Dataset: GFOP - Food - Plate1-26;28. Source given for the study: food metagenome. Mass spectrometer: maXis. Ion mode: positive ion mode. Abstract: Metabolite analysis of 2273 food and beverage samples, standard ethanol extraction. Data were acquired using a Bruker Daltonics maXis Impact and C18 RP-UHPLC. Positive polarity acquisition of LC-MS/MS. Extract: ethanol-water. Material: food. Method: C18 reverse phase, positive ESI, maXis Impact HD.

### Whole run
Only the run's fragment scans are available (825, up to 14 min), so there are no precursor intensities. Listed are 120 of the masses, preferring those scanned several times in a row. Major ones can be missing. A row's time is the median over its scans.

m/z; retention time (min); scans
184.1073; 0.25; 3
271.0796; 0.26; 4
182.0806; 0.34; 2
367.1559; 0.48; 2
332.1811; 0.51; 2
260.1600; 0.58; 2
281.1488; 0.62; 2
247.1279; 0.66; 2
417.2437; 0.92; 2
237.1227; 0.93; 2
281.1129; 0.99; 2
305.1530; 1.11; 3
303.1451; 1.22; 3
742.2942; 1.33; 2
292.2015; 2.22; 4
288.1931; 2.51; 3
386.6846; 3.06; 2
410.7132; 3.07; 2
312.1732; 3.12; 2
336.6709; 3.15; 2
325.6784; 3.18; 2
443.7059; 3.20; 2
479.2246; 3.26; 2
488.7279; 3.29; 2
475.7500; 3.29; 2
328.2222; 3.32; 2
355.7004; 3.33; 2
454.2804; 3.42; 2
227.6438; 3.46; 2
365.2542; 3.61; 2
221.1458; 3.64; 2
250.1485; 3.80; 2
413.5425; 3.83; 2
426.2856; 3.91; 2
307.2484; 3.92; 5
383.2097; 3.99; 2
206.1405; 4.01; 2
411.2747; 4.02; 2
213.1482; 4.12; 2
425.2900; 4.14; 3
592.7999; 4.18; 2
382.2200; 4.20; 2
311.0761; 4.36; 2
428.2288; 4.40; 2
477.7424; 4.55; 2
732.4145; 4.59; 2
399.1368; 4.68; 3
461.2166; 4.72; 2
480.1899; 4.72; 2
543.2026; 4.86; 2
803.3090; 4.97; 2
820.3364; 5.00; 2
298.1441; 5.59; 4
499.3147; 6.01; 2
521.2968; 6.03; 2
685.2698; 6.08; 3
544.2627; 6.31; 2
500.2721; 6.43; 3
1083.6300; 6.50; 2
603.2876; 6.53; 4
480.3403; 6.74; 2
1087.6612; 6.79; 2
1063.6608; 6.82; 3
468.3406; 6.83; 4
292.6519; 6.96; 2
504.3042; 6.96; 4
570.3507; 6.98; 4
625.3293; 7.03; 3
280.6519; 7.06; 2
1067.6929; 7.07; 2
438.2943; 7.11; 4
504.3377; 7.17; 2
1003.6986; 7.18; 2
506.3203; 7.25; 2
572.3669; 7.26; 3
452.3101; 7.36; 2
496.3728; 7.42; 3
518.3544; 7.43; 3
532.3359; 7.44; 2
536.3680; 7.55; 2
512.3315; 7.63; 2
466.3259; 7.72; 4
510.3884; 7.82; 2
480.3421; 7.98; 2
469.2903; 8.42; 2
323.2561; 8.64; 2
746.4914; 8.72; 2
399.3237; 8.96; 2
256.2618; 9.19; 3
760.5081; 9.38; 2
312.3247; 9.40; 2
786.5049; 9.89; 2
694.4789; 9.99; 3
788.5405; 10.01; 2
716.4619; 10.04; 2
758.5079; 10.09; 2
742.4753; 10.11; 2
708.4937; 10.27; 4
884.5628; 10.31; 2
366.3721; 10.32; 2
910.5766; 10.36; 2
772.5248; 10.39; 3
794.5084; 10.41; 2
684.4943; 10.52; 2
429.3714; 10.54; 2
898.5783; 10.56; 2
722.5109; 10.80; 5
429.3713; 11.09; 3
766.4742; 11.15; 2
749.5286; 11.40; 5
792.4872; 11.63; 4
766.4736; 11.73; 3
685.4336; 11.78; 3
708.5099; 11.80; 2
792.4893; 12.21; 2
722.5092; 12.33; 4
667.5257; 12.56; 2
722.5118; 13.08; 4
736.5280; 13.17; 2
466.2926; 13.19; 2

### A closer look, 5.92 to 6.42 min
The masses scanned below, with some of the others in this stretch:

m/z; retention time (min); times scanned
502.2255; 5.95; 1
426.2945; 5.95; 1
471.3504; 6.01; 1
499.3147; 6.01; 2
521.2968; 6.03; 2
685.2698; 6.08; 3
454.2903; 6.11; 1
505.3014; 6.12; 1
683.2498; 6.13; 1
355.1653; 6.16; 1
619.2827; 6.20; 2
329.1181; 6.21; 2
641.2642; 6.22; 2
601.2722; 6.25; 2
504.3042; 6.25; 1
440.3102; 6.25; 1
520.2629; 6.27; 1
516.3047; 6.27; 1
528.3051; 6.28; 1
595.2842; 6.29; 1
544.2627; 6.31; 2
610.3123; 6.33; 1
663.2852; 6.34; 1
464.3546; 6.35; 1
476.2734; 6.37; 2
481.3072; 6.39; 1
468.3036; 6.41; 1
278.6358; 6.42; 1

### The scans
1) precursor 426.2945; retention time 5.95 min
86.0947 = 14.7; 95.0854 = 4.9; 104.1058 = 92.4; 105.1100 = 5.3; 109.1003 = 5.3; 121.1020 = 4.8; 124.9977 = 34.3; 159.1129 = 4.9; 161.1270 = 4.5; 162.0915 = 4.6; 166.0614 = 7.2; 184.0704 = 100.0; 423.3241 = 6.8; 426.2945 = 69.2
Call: Tentatively the lipid LPC O-12:0 (C20H44NO6P, [M+H]+).

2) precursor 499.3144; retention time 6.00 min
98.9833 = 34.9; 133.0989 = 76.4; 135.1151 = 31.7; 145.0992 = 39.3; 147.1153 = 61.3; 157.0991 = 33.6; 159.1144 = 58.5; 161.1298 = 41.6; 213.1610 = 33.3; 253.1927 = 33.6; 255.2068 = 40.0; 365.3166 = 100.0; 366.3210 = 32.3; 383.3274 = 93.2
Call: Best ion formula, uncertain: C27H48O6P+. Another ion of the same compound would help confirm this.

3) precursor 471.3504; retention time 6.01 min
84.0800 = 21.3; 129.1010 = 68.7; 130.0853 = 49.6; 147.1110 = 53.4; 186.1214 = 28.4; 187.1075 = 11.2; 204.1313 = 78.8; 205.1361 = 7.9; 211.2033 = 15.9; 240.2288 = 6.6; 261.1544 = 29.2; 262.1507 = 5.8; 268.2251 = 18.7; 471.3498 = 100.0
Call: Formula candidates: C24H47N4O5+, score 0.38. Fragments with one fitting formula: 84.0800 C5H10N+. Often a marker: 84.0800 (lysine or pipecolate immonium); isomers are possible.

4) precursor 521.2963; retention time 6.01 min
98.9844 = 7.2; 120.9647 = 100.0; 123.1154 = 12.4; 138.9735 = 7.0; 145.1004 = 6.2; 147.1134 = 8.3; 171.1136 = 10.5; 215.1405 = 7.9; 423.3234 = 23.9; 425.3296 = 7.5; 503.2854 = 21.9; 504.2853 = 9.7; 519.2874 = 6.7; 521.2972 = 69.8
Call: Best ion formula, uncertain: C27H47NaO6P+.

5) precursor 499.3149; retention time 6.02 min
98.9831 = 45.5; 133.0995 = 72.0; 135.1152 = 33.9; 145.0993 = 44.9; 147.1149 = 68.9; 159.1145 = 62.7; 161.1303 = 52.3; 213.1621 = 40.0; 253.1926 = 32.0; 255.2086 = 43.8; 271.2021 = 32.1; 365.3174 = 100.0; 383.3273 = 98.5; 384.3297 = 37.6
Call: Best ion formula, uncertain: C27H48O6P+. Another ion of the same compound would help confirm this.

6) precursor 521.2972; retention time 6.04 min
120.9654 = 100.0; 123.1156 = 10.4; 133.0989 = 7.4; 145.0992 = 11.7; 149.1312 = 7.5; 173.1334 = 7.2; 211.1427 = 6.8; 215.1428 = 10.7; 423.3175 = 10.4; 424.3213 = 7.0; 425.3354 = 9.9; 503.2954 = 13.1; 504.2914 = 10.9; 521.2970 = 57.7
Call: Peaks explained: 215.1428 C15H19O+, 145.0992 C11H13+, 123.1156 C9H15+. Best ion formula, uncertain: C27H47NaO6P+. Some main peaks are unassigned, so the spectrum may be mixed.

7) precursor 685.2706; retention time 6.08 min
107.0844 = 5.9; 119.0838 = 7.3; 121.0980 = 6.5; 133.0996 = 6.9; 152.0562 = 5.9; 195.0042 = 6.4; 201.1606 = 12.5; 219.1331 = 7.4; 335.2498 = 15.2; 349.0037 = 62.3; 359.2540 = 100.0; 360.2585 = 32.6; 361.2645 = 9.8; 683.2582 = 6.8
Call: Formula candidates: C36H42N2NaO10+, score 0.09.

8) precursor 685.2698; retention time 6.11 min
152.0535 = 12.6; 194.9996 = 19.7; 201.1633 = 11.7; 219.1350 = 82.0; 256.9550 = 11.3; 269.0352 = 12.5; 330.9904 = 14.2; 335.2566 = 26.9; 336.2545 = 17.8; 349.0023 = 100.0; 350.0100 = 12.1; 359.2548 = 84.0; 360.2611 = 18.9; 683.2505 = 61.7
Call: Not annotated.

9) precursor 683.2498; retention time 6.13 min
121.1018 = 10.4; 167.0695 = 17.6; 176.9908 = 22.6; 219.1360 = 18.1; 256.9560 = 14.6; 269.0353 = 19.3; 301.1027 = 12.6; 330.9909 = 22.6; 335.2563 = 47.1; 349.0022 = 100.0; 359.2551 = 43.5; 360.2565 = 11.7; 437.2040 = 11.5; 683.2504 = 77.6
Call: Not annotated.

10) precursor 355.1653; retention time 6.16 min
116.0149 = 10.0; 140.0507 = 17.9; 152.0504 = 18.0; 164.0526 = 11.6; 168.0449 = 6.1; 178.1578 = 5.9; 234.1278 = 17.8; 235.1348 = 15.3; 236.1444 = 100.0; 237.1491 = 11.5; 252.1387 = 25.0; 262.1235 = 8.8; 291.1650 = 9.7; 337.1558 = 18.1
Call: Formula candidates: C17H27N2O4S+, score 0.49. Mass differences fit H2O to 337.1558.

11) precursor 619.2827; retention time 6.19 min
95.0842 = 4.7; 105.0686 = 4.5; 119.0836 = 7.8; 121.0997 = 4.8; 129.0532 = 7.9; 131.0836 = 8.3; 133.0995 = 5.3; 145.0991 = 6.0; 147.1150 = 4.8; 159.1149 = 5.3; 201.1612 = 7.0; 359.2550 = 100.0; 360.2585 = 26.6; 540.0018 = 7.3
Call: Tentatively the lipid LPI 20:5 (C29H47O12P, [M+H]+).

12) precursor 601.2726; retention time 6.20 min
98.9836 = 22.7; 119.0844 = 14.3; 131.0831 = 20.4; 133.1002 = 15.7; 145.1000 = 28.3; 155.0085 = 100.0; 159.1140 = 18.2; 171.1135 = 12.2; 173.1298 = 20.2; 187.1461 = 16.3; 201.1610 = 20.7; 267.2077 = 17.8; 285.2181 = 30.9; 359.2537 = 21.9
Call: Best ion formula, uncertain: C29H46O11P+.

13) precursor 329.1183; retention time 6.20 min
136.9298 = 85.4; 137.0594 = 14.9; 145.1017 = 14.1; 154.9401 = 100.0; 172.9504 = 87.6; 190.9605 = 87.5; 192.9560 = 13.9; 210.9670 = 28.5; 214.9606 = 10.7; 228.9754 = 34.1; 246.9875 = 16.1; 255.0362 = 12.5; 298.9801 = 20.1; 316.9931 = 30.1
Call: Unassigned.

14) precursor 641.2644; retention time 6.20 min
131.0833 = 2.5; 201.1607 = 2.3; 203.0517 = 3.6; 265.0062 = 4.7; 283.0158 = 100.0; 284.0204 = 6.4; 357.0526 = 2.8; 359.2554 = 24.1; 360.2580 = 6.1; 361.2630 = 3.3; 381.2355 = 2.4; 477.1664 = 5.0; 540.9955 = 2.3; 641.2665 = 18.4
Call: Elutes with scan 11, and together they fit one molecule, C29H47O12P, as [M+H]+ there and [M+Na]+ here. Tentatively the lipid LPI 20:5 (C29H47O12P, [M+Na]+).

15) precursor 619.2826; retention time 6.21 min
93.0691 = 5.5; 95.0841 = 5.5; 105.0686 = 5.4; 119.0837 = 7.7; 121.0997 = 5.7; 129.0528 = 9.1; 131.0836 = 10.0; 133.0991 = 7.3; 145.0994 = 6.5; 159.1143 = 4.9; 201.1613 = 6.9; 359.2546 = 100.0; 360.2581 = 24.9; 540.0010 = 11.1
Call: Tentatively the lipid LPI 20:5 (C29H47O12P, [M+H]+).

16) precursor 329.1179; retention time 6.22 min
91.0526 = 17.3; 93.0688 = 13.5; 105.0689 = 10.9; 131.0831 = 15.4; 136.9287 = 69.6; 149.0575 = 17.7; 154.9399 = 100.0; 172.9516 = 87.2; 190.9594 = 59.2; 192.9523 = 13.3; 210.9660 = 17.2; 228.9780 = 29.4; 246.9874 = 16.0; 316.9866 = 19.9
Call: Fragments with one fitting formula: 105.0689 C8H9+.

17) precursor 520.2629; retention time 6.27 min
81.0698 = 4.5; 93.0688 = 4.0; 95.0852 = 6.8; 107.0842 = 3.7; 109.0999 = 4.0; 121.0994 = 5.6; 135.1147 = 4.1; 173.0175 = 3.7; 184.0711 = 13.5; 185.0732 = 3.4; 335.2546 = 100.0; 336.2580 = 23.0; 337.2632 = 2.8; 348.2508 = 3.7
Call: Assigned ions: 335.2546 C21H35O3+, 184.0711 C5H15NO4P+, 135.1147 C10H15+, 121.0994 C9H13+, 95.0852 C7H11+, 81.0698 C6H9+. Tentatively the lipid LPS 18:3 (C24H42NO9P, [M+H]+).

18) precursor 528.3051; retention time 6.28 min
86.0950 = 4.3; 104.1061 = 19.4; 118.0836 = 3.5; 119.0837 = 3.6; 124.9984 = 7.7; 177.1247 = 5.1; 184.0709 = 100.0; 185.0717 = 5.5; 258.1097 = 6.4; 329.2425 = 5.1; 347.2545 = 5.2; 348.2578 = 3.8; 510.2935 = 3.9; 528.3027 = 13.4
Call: Lipid: LPC 19:5 (C27H46NO7P, [M+H]+). The chain is known only by its carbons and double bonds.

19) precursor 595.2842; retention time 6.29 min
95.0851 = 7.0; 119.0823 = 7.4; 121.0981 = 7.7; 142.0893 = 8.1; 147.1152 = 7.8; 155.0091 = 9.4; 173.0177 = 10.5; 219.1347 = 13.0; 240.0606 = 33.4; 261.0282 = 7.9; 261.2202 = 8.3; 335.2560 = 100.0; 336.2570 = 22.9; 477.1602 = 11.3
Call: Peaks explained: 335.2560 C21H35O3+, 261.2202 C18H29O+, 219.1347 C14H19O2+, 155.0091 C3H8O5P+. Probably LPI 18:3, C27H47O12P, as [M+H]+.

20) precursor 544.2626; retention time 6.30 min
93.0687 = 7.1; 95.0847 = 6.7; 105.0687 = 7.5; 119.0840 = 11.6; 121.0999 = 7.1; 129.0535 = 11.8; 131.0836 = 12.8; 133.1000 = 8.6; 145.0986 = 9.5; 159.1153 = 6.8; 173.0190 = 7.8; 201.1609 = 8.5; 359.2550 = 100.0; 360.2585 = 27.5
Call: Ion formula C26H43NO9P+; adduct and structure open. Likely class: Glycerophospholipids.

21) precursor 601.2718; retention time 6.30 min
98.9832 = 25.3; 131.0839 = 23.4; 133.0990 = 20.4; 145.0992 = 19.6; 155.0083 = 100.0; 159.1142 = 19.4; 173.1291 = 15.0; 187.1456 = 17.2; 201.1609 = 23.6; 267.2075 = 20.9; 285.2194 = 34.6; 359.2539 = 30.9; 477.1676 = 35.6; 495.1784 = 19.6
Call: Best ion formula, uncertain: C29H46O11P+.

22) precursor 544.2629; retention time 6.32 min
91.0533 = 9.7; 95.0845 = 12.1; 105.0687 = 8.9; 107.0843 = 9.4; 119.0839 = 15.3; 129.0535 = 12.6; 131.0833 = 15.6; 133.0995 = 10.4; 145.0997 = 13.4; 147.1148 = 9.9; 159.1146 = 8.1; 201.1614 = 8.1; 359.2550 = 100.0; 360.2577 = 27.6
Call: Assigned ions: 359.2550 C23H35O3+, 131.0833 C10H11+, 119.0839 C9H11+. Ion formula C26H43NO9P+; adduct and structure open. Likely class: Glycerophospholipids.

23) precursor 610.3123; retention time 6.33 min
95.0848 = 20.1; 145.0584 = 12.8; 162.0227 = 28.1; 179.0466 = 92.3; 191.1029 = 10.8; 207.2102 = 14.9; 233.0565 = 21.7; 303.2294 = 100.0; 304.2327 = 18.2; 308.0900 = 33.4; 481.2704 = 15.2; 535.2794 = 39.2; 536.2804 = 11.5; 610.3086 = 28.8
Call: C30H48N3O8S+; most likely C30H47N3O8S as [M+H]+. No structure assigned. Likely class: Carboxylic acids and derivatives.

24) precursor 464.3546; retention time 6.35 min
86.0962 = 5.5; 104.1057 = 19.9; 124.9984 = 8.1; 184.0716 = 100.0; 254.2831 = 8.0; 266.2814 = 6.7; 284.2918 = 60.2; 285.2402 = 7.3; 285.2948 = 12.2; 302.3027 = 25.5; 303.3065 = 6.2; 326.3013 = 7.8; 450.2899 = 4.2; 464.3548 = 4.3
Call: Mass differences fit C6H10O5 to 302.3027, C6H12O6 to 284.2918. Fragments with one fitting formula: 104.1057 C5H14NO+, 86.0962 C5H12N+. Often a marker: 104.1057 (choline); isomers are possible.

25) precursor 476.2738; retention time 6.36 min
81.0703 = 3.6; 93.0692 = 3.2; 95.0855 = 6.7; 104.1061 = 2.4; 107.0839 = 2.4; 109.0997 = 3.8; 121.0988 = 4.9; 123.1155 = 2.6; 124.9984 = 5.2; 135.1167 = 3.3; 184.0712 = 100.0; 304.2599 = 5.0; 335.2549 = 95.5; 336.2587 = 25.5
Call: Ion formula C23H43NO7P+; adduct and structure open. Likely class: Glycerophospholipids.

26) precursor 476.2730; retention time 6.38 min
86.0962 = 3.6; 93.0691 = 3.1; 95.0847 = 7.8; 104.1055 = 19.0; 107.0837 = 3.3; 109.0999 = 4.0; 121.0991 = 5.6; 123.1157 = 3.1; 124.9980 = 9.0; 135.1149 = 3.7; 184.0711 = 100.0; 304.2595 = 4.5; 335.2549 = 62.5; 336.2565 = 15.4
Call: Ion formula C23H43NO7P+; adduct and structure open. Likely class: Glycerophospholipids.

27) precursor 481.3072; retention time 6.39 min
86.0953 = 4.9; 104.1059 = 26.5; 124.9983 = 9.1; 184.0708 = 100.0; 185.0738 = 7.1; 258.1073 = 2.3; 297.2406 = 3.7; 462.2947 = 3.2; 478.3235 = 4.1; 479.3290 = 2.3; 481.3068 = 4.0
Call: Tentatively the lipid LPC 15:1 (C23H46NO7P, [M+H]+). What was isolated is the M+1 isotope of that ion.

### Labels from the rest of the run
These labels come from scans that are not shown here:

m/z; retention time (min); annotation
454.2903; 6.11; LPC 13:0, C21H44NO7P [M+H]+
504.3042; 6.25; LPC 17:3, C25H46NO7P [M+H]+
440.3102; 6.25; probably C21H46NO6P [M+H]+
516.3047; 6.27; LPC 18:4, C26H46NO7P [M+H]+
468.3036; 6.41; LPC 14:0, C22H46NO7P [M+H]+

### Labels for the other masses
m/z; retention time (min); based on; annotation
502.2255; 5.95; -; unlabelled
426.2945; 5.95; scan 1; tentatively LPC O-12:0, C20H44NO6P [M+H]+, often an added standard
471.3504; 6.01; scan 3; unlabelled
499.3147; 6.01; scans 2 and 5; tentatively C27H48O6P+
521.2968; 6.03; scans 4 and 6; tentatively C27H47NaO6P+
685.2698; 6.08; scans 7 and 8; unlabelled
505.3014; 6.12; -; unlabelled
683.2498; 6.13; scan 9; unlabelled
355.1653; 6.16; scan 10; unlabelled
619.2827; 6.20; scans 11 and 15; tentatively LPI 20:5, C29H47O12P [M+H]+
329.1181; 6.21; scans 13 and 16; unlabelled
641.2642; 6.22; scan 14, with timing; probably [M+Na]+ of the molecule that gives 619.2827 (tentatively LPI 20:5)
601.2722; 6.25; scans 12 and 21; tentatively C29H46O11P+
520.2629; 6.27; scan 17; tentatively LPS 18:3, C24H42NO9P [M+H]+
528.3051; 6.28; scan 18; LPC 19:5, C27H46NO7P [M+H]+
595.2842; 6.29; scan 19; likely LPI 18:3, C27H47O12P [M+H]+
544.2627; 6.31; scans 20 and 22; C26H43NO9P+
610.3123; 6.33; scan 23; probably C30H47N3O8S [M+H]+
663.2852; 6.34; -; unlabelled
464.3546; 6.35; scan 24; unlabelled
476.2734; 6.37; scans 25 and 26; C23H43NO7P+
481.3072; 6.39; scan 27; perhaps an isotope peak of C23H47NO7P+
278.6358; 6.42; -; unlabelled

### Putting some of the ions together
- At 6.20 min, 2 masses probably come from one molecule, tentatively LPI 20:5 (C29H47O12P): 619.2827 [M+H]+ and 641.2642 [M+Na]+.